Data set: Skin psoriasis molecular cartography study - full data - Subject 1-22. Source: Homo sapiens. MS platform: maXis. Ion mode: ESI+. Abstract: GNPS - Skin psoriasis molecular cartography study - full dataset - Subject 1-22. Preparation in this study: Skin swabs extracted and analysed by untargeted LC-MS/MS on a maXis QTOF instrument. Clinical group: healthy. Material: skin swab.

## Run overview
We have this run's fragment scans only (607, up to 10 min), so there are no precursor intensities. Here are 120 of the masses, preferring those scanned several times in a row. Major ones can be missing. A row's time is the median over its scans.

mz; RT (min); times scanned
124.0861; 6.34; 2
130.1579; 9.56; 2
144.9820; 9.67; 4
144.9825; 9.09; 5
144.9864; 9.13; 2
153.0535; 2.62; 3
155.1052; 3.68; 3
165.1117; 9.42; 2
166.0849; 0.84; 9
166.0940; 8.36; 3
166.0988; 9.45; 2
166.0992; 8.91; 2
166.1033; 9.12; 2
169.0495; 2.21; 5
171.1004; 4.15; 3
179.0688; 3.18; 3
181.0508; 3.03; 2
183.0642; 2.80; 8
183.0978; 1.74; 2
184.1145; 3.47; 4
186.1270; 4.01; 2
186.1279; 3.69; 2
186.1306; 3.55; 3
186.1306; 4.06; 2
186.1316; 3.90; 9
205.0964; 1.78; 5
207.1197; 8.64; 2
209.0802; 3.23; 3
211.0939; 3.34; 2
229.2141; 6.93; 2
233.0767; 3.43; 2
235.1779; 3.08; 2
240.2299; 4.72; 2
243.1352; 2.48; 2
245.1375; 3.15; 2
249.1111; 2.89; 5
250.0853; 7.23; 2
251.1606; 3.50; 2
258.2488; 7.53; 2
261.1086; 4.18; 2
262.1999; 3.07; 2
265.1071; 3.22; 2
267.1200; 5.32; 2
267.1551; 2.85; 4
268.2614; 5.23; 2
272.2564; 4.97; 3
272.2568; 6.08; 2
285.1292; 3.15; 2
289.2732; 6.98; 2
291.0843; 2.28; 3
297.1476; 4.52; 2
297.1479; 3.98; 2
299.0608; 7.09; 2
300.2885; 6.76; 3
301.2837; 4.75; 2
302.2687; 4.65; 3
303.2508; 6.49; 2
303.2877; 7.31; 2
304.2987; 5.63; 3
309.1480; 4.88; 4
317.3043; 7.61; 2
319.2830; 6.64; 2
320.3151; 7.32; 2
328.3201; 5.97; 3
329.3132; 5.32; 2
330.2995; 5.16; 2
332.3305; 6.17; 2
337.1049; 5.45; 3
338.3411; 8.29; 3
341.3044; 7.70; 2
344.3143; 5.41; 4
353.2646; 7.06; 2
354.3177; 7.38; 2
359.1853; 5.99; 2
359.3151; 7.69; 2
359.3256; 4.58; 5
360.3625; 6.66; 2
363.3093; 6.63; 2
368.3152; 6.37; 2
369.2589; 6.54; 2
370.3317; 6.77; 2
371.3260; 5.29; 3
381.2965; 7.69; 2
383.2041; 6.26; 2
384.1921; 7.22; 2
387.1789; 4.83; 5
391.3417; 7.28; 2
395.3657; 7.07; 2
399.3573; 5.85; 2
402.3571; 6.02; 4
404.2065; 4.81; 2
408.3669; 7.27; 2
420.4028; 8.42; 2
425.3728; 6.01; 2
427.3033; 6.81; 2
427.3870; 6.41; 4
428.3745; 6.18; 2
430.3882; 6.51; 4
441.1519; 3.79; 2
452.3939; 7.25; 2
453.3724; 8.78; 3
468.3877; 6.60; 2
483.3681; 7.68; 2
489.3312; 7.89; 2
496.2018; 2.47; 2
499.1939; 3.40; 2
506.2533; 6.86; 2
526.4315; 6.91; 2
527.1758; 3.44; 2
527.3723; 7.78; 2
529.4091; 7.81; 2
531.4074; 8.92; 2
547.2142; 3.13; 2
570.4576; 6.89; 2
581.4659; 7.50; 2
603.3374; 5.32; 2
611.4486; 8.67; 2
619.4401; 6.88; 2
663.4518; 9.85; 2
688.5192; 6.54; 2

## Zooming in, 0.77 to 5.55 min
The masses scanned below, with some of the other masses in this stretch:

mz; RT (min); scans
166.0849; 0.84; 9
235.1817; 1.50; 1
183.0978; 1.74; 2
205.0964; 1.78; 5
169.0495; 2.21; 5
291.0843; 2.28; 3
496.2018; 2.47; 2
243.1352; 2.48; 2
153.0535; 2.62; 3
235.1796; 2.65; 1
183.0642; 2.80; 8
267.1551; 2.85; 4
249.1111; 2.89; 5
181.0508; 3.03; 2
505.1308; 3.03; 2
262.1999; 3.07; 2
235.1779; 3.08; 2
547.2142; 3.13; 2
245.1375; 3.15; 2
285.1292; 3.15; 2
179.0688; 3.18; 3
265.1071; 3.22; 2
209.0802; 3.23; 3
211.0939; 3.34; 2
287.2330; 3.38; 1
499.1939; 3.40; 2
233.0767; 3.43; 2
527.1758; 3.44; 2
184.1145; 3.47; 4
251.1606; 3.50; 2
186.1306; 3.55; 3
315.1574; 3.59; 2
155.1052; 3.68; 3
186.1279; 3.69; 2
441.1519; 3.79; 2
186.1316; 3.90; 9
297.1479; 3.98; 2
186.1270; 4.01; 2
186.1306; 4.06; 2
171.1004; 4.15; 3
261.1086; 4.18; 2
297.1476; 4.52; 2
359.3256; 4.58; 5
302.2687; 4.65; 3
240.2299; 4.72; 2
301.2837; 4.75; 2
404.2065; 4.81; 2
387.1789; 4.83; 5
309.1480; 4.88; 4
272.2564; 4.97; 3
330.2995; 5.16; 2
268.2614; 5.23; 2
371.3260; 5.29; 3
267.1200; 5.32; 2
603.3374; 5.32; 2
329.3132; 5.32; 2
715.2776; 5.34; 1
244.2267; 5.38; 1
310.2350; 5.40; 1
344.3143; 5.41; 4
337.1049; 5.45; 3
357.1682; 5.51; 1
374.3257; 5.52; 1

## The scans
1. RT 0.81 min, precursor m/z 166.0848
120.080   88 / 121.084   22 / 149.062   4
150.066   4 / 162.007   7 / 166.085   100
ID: Likely Phenylalanine, NC(Cc1ccccc1)C(=O)O (C9H11NO2, [M+H]+). A better scan would help confirm this. Estimated probability 0.80.
Chance of each structure for C9H11NO2 [M+H]+: Phenylalanine, NC(Cc1ccccc1)C(=O)O (80%); none of these (20%)
Annotated peaks: 120.080 C8H10N+ phenylalanine immonium; 166.085 precursor

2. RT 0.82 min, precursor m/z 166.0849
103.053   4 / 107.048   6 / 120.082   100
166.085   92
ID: Ion formula probably C9H12NO2+. A better scan would help confirm this.

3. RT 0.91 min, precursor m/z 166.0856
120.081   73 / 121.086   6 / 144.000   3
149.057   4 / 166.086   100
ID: Ion formula probably C9H12NO2+. A better scan would help confirm this. Estimated probability 0.86.
Annotated peaks: 120.081 C8H10N+; 166.086 precursor

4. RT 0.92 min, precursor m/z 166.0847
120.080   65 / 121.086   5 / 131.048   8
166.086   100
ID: Ion formula probably C9H12NO2+. A better scan would help confirm this. Estimated probability 0.70.
Chance of each structure: Cinnamic acid, O=C(O)C=Cc1ccccc1 as [M+NH4]+ (26%); Phenylalanine, NC(Cc1ccccc1)C(=O)O as [M+H]+ (7%); none of these (67%)
Annotated peaks: 120.080 C8H10N+; 131.048 C9H7O+; 166.086 precursor

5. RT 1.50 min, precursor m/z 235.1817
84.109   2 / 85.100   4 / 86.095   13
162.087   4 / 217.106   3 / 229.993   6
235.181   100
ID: Ion C14H23N2O+, likely [M+H]+ of C14H22N2O; structure open. A better scan would help confirm this. Estimated probability 0.70.
Annotated peaks: 85.100 C6H13+; 86.095 C5H12N+; 235.181 precursor

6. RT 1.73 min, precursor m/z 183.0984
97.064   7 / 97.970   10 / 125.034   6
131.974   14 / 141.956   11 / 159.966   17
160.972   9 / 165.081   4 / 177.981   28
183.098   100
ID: Likely inorganic or metal-containing ion. Estimated probability 0.80.

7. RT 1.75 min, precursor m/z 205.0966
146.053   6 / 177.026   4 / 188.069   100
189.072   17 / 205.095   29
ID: Likely Tryptophan, NC(Cc1c[nH]c2ccccc12)C(=O)O (C11H12N2O2, [M+H]+). Estimated probability 0.76.
Chance of each structure for C11H12N2O2 [M+H]+: Tryptophan, NC(Cc1c[nH]c2ccccc12)C(=O)O (76%); none of these (24%)
Annotated peaks: 188.069 C11H10NO2+; 205.095 precursor

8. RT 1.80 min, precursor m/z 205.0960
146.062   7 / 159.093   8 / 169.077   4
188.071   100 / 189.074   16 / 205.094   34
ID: [M+H]+ of C11H12N2O2; best candidate, uncertain: Tryptophan, NC(Cc1c[nH]c2ccccc12)C(=O)O. A better scan would help confirm this. Estimated probability 0.65.
Chance of each structure for C11H12N2O2 [M+H]+: Tryptophan, NC(Cc1c[nH]c2ccccc12)C(=O)O (65%); none of these (35%)
Annotated peaks: 169.077 C11H9N2+; 188.071 C11H10NO2+

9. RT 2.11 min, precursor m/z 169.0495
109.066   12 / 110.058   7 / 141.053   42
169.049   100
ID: Ion C8H9O4+, likely [M+H]+ of C8H8O4; structure open. Estimated probability 0.86.
Chance of each structure for C8H8O4 [M+H]+: Citreopyrone C, COc1cc(=O)oc(C=O)c1C (14%); (2,5-dihydroxy-4-methylphenyl) formate, Cc1cc(O)c(OC=O)cc1O (6%); 5-(1,3-dioxolan-2-yl)furan-3-carbaldehyde, O=Cc1coc(C2OCCO2)c1 (4%); none of these (76%)
Annotated peaks: 141.053 C7H9O3+; 169.049 precursor

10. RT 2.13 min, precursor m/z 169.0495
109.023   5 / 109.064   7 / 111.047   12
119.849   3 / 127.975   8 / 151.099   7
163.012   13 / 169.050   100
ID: Composition C8H9O4+; not identified further. A better scan would help confirm this.

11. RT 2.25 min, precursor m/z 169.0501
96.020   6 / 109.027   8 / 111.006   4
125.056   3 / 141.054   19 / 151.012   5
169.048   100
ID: Ion C8H9O4+, likely [M+H]+ of C8H8O4; structure open. A better scan would help confirm this. Estimated probability 0.78.
Annotated peaks: 96.020 C5H4O2+•; 141.054 C7H9O3+; 169.048 precursor

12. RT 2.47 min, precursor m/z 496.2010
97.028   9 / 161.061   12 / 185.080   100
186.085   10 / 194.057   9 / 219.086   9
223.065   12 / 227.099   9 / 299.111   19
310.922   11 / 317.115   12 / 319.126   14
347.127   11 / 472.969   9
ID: Ion C20H34NO13+, likely [M+NH4]+ of C20H30O13; structure open. Estimated probability 0.78.
Annotated peaks: 97.028 C5H5O2+; 185.080 C9H13O4+; 219.086 C9H15O6+; 299.111 C14H19O7+; 319.126 C13H21NO8+•

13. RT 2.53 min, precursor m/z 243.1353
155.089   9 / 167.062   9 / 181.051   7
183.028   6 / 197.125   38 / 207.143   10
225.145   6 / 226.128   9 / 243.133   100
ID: Composition C11H19N2O4+; not identified further. A better scan would help confirm this.

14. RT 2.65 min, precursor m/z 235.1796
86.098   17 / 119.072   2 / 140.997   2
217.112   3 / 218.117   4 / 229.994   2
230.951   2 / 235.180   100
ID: Ion formula probably C14H23N2O+. A better scan would help confirm this.

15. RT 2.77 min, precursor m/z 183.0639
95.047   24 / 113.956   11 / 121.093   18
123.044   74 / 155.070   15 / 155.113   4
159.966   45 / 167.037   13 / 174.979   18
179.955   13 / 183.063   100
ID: Neutral losses: CO to 155.070, C2H4O2 to 123.044. No formula scored well. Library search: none.

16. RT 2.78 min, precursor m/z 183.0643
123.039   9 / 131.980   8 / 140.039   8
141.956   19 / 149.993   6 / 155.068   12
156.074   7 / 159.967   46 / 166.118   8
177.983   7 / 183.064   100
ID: Composition C9H11O4+; not identified further. A better scan would help confirm this.

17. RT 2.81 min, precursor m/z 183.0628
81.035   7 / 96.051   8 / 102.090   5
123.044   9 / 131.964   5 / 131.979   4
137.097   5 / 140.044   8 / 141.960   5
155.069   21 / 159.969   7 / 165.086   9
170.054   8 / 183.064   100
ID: By mass alone: 140.044 C5H6N3O2+. No formula scored well. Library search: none.

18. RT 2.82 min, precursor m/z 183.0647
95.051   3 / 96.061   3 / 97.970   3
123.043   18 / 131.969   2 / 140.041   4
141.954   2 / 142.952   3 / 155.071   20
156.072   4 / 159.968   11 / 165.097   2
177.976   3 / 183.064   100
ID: [M+H]+ of C9H10O4; best candidate, uncertain: Syringaldehyde, COc1cc(C=O)cc(OC)c1O. A better scan would help confirm this. Estimated probability 0.55.
Chance of each structure for C9H10O4 [M+H]+: Syringaldehyde, COc1cc(C=O)cc(OC)c1O (55%); none of these (45%)
Annotated peaks: 123.043 C7H7O2+; 155.071 C8H11O3+; 183.064 precursor

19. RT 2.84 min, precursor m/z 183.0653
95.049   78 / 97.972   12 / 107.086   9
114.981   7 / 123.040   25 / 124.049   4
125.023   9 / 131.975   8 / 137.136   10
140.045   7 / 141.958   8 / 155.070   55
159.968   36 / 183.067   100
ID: [M+H]+ of C9H10O4; best candidate, uncertain: Syringaldehyde, COc1cc(C=O)cc(OC)c1O. Estimated probability 0.57.
Chance of each structure for C9H10O4 [M+H]+: Syringaldehyde, COc1cc(C=O)cc(OC)c1O (57%); none of these (43%)
Annotated peaks: 95.049 C6H7O+; 125.023 C6H5O3+; 155.070 C8H11O3+; 183.067 precursor

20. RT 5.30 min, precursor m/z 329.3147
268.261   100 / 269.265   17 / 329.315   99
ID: [M+H]+ of C19H40N2O2; probably N,N-dimethyl-3-(tetradecanoylamino)propan-1-amine oxide, CCCCCCCCCCCCCC(=O)NCCC[N+](C)(C)[O-] or a near isomer. Estimated probability 0.74.
Annotated peaks: 268.261 C17H34NO+; 329.315 precursor

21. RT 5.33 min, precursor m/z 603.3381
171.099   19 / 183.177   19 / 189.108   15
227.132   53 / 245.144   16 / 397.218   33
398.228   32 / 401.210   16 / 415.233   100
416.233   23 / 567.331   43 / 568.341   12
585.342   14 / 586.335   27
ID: Ion formula probably C30H51O12+. A better scan would help confirm this. Much of the strong signal is not assigned to this ion.

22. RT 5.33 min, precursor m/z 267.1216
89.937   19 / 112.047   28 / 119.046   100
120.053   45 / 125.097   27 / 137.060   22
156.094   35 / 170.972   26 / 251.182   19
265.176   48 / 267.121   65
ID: Composition C14H19O5+; not identified further. A better scan would help confirm this. Much of the strong signal is not assigned to this ion.

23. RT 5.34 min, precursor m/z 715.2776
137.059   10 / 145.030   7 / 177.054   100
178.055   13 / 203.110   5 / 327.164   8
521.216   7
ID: Likely COc1cc(C=CC(=O)OCC(Cc2ccc(O)c(OC)c2)C(COC(=O)C=Cc2ccc(O)c(OC)c2)Cc2ccc(O)c(OC)c2)ccc1O (C40H42O12, [M+H]+). Estimated probability 0.71. Class: Dibenzylbutane lignans.
Chance of each structure for C40H42O12 [M+H]+: COc1cc(C=CC(=O)OCC(Cc2ccc(O)c(OC)c2)C(COC(=O)C=Cc2ccc(O)c(OC)c2)Cc2ccc(O)c(OC)c2)ccc1O (71%); COc1ccc(C=CC(=O)OCC(Cc2ccc(O)c(OC)c2)C(COC(=O)C=Cc2ccc(O)c(OC)c2)Cc2ccc(O)c(OC)c2)cc1O (4%); none of these (25%)
Annotated peaks: 137.059 C8H9O2+ from *Cc1ccc(O)c(OC)c1; 177.054 C10H9O3+ feruloyl acylium; 327.164 C13H27O9+; 521.216 C30H33O8+

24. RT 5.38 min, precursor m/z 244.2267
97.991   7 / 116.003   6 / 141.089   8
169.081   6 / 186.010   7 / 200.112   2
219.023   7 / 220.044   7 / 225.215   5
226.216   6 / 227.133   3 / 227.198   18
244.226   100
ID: Composition C14H30NO2+; not identified further.

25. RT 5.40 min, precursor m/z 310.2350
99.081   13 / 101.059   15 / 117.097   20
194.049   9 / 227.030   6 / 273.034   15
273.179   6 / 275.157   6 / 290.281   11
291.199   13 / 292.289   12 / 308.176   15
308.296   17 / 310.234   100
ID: Composition C16H33NNaO3+; not identified further. Another ion of the same compound would help confirm this.

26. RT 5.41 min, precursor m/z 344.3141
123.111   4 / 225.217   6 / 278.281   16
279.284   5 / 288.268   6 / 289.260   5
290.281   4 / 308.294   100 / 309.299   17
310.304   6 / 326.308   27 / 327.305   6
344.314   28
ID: Ion C20H42NO3+, likely [M+H]+ of C20H41NO3; structure open. A better scan would help confirm this. Estimated probability 0.80.
Annotated peaks: 308.294 C20H38NO+; 344.314 precursor

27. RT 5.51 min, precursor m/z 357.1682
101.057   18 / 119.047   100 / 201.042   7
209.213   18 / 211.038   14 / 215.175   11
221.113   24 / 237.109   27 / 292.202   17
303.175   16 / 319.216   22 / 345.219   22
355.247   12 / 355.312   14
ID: Ion formula probably C21H25O5+. A better scan would help confirm this. Much of the strong signal is not assigned to this ion.

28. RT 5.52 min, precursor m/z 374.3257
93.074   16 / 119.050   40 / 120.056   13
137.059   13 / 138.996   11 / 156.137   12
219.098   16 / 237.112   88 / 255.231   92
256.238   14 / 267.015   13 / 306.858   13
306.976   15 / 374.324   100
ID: Ion formula probably C21H44NO4+.

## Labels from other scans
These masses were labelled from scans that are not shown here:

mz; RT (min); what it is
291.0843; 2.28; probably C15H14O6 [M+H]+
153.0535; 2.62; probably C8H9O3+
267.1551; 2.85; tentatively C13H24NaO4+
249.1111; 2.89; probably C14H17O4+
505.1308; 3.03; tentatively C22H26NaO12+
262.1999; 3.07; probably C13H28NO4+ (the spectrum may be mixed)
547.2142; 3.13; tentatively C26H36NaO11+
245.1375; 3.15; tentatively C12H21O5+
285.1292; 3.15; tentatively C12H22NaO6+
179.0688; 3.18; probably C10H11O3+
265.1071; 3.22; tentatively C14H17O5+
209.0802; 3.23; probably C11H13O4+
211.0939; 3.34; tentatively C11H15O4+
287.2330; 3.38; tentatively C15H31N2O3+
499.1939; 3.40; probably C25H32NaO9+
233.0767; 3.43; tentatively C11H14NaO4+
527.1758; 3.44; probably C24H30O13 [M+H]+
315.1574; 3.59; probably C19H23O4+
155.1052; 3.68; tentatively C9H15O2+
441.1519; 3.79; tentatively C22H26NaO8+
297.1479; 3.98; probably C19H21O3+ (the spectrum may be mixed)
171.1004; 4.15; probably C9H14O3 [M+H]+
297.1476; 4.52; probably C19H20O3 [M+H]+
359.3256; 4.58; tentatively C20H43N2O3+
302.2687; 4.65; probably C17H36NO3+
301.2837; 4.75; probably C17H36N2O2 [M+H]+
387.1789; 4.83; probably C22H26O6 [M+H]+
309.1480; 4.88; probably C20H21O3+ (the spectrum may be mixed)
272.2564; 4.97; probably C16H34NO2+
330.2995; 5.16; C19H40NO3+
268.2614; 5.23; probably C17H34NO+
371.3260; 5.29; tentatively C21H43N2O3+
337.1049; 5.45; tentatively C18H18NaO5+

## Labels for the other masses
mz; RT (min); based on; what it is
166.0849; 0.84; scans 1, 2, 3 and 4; likely Phenylalanine, C9H11NO2 [M+H]+
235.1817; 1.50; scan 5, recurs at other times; probably C14H22N2O [M+H]+ (perhaps background, or a peak's tail)
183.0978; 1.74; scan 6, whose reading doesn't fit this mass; unassigned
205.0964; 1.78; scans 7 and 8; likely Tryptophan, C11H12N2O2 [M+H]+
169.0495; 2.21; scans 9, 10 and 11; probably C8H8O4 [M+H]+
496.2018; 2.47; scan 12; probably C20H30O13 [M+NH4]+
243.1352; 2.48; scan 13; probably C11H19N2O4+
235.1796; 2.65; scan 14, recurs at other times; tentatively C14H23N2O+ (perhaps background, or a peak's tail)
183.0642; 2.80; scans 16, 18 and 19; tentatively Syringaldehyde, C9H10O4 [M+H]+
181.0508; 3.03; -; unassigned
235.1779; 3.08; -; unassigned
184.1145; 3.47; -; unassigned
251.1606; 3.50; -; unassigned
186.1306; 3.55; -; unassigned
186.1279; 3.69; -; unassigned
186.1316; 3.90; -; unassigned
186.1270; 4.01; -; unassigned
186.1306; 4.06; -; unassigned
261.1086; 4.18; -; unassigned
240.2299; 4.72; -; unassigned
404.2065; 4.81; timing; probably [M+NH4]+ of the molecule that gives 387.1789 (C22H26O6)
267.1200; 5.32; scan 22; probably C14H19O5+ (the spectrum may be mixed)
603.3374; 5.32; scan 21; tentatively C30H51O12+ (the spectrum may be mixed)
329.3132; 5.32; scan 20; likely N,N-dimethyl-3-(tetradecanoylamino)propan-1-amine oxide or an isomer, C19H40N2O2 [M+H]+, usually a lab contaminant
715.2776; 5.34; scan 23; likely COc1cc(C=CC(=O)OCC(Cc2ccc(O)c(OC)c2)C(COC(=O)C=Cc2ccc(O)c(OC)c2)Cc2ccc(O)c(OC)c2)ccc1O, C40H42O12 [M+H]+
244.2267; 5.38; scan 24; probably C14H30NO2+
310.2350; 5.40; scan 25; probably C16H33NNaO3+
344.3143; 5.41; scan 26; probably C20H41NO3 [M+H]+
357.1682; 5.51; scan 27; tentatively C21H25O5+ (the spectrum may be mixed)
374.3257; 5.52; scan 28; tentatively C21H44NO4+

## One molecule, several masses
- At 4.83 min, 2 masses probably come from one molecule, C22H26O6: 387.1789 [M+H]+ and 404.2065 [M+NH4]+.